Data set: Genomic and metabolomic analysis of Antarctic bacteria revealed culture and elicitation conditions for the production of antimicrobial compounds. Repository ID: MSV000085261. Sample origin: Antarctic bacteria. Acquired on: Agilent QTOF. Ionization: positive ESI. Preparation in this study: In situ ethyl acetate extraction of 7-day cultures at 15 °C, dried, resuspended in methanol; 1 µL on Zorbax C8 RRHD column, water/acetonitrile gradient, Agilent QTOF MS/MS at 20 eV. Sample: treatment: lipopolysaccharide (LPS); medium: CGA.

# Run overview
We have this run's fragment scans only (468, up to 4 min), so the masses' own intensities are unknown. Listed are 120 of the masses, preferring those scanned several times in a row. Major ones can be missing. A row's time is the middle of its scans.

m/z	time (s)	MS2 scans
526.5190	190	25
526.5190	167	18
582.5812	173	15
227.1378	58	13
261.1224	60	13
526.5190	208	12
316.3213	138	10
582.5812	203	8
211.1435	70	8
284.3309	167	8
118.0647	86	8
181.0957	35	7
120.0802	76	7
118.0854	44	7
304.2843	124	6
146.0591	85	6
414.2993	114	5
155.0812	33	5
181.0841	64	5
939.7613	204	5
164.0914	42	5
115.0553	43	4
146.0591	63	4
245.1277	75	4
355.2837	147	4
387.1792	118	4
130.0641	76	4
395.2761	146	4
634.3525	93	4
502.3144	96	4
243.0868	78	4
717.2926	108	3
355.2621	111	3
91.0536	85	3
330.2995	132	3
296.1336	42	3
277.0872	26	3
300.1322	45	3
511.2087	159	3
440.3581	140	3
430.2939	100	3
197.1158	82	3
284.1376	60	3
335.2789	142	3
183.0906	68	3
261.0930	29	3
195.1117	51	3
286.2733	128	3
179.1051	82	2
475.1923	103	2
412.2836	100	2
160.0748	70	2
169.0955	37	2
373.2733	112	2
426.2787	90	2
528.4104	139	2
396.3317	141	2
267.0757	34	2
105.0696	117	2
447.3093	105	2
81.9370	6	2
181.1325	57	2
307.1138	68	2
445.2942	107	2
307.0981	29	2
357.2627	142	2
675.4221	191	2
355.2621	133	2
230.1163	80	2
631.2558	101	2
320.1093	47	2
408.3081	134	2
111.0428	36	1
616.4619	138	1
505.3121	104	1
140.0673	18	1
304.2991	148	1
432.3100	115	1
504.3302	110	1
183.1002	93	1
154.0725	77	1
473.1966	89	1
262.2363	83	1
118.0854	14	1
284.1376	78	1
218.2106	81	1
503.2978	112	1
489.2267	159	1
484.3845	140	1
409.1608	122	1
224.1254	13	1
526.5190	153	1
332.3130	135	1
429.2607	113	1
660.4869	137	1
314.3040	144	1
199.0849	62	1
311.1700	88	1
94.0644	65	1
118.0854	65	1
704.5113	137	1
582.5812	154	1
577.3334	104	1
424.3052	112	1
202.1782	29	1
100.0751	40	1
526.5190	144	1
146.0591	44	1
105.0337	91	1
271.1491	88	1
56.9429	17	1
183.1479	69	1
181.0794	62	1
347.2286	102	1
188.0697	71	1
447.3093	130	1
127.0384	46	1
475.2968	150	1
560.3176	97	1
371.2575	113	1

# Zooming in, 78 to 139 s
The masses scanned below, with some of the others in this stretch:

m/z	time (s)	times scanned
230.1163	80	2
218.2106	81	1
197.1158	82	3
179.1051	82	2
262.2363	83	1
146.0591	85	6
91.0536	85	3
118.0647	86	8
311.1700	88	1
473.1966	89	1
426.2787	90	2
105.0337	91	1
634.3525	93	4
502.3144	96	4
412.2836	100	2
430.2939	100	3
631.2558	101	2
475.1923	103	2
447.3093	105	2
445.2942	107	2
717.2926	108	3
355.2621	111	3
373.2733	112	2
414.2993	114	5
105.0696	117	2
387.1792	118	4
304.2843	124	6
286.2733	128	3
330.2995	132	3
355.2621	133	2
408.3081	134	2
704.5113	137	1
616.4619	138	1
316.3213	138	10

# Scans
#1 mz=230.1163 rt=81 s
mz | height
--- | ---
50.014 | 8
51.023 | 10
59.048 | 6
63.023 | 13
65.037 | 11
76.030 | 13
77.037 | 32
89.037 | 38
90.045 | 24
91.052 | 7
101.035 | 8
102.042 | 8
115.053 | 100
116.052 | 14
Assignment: Ion formula C14H16NO2+; adduct and structure open. Estimated probability 0.93.
Peaks: 51.023 = C4H3+; 59.048 = C3H7O+; 63.023 = C5H3+; 65.037 = C5H5+; 77.037 = C6H5+; 89.037 = C7H5+; 91.052 = C7H7+; 115.053 = C9H7+

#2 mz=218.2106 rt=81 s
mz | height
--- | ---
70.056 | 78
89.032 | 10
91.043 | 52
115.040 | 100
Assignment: Best ion formula, uncertain: C12H28NO2+. Some main peaks are unassigned, so the spectrum may be mixed.

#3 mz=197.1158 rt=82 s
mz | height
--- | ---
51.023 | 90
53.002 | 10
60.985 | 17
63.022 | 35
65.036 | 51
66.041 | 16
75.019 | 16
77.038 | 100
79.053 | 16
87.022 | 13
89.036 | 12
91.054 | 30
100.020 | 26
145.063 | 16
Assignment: C11H17O3+; most likely C11H16O3 as [M+H]+. No structure assigned. Estimated probability 0.81.
Peaks: 51.023 = C4H3+; 53.002 = C3HO+; 63.022 = C5H3+; 77.038 = C6H5+; 79.053 = C6H7+; 91.054 = C7H7+; 145.063 = C10H9O+

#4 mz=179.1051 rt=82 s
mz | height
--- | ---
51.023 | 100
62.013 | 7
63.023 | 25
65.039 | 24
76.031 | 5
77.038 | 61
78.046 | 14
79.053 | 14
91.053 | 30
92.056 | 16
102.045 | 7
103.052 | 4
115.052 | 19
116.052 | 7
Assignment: Comes out with scan 3, and together they fit one molecule, C11H16O3, as [M+H]+ there and [M+H-H2O]+ here. That would make the ion C11H15O2+.
Peaks: 51.023 = C4H3+; 63.023 = C5H3+; 65.039 = C5H5+; 77.038 = C6H5+; 79.053 = C6H7+; 91.053 = C7H7+ loss of C4H8O2

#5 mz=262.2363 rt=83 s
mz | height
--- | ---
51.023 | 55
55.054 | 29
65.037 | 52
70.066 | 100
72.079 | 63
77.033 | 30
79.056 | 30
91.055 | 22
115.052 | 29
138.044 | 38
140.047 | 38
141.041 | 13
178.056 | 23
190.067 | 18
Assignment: C14H32NO3+; most likely C14H31NO3 as [M+H]+. No structure assigned. This scan alone may not settle the call. Estimated probability 0.83.
Peaks: 51.023 = C4H3+; 55.054 = C4H7+; 65.037 = C5H5+; 70.066 = C4H8N+; 72.079 = C4H10N+; 91.055 = C7H7+

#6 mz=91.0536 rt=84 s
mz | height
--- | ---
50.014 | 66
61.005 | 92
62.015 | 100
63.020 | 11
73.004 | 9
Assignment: Best ion formula, uncertain: C7H7+. Estimated probability 0.83.

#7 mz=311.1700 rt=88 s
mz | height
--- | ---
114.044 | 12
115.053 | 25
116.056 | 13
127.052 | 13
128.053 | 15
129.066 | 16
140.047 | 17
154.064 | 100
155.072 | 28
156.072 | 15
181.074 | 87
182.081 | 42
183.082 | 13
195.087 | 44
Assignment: Ranked ion formulas (unconfirmed): C14H23N4O4+ 0.10.

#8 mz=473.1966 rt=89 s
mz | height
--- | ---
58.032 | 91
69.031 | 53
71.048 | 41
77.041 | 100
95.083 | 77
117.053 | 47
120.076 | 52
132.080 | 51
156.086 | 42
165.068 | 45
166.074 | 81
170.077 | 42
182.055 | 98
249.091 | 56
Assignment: By mass alone: 117.053 C5H9O3+.

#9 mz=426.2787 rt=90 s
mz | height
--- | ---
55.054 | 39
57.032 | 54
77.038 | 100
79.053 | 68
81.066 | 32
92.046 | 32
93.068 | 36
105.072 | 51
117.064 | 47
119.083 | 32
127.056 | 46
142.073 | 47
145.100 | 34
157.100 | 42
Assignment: By mass alone: 117.064 C4H9N2O2+, 57.032 C3H5O+, 55.054 C4H7+.

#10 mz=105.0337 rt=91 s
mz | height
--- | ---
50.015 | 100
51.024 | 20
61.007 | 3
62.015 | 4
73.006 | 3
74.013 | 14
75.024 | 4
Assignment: Best ion formula, uncertain: C7H5O+. Estimated probability 0.80.
Peaks: 51.024 = C4H3+ loss of C3H2O

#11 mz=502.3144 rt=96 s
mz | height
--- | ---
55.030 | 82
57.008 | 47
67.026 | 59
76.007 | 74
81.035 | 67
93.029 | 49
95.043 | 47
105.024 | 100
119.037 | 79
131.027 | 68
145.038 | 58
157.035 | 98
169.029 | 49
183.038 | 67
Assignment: Best ion formula, uncertain: C29H44NO6+. This scan alone may not settle the call. Some main peaks are unassigned, so the spectrum may be mixed.

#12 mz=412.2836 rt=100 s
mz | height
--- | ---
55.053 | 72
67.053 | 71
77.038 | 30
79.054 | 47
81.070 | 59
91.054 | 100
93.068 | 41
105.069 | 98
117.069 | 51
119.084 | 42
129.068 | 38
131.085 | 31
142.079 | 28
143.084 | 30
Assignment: Best ion formula, uncertain: C26H38NO3+. Another ion of the same compound would help confirm this. Estimated probability 0.53.
Peaks: 55.053 = C4H7+; 67.053 = C5H7+; 77.038 = C6H5+; 79.054 = C6H7+; 81.070 = C6H9+; 91.054 = C7H7+; 93.068 = C7H9+; 105.069 = C8H9+; 117.069 = C9H9+; 119.084 = C9H11+; 131.085 = C10H11+; 143.084 = C11H11+

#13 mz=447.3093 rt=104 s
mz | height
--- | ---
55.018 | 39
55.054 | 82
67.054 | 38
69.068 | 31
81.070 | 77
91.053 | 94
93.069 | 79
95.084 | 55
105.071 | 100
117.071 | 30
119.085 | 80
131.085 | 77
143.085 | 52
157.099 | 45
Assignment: C27H43O5+; most likely C27H42O5 as [M+H]+. No structure assigned. Estimated probability 0.86. Class: Steroids and steroid derivatives.
Peaks: 55.018 = C3H3O+; 55.054 = C4H7+; 67.054 = C5H7+; 69.068 = C5H9+; 81.070 = C6H9+; 91.053 = C7H7+; 93.069 = C7H9+; 95.084 = C7H11+; 105.071 = C8H9+; 117.071 = C9H9+; 119.085 = C9H11+; 131.085 = C10H11+; 143.085 = C11H11+; 157.099 = C12H13+

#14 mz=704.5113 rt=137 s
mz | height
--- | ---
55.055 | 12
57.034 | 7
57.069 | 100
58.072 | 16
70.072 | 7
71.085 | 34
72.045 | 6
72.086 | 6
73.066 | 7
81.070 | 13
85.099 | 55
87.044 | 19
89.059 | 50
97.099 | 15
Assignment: C34H74NO13+; most likely C34H70O13 as [M+NH4]+. No structure assigned. Estimated probability 0.93. Class: Organooxygen compounds.
Structure candidates for C34H70O13 [M+NH4]+, most likely first: 0.45 CCCCCCCCCCOCCOCCOCCOCCOCCOCCOCCOCCOCCOCCOCCOCCO; 0.55 none of these
Peaks: 55.055 = C4H7+; 57.034 = C3H5O+; 57.069 = C4H9+; 71.085 = C5H11+; 73.066 = C4H9O+; 81.070 = C6H9+; 87.044 = C4H7O2+; 89.059 = C4H9O2+

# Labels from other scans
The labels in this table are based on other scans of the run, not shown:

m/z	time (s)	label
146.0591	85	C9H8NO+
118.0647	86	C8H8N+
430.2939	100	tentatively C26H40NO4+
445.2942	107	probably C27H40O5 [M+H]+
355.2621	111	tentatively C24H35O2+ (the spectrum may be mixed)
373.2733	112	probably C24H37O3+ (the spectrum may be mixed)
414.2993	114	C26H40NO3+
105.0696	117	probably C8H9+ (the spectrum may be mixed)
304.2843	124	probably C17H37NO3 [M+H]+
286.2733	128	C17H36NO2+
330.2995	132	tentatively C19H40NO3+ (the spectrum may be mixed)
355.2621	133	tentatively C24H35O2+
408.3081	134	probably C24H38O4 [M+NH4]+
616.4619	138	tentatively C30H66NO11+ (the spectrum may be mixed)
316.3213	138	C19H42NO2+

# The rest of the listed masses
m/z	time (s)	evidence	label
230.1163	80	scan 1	C14H16NO2+
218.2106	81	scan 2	tentatively C12H28NO2+ (the spectrum may be mixed)
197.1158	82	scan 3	probably C11H16O3 [M+H]+
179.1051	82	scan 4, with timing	probably [M+H-H2O]+ of the molecule that gives 197.1158 (C11H16O3)
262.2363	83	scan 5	probably C14H31NO3 [M+H]+
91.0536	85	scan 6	tentatively C7H7+
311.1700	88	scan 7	no label
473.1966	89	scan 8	no label
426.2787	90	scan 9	no label
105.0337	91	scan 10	tentatively C7H5O+
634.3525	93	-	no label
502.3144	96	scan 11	tentatively C29H44NO6+ (the spectrum may be mixed)
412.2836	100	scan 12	tentatively C26H38NO3+
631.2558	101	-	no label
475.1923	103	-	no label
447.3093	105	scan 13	probably C27H42O5 [M+H]+
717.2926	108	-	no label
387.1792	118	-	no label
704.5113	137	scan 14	probably C34H70O13 [M+NH4]+

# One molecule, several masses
- At 82 s, 2 masses probably come from one molecule, C11H16O3: 197.1158 [M+H]+ and 179.1051 [M+H-H2O]+.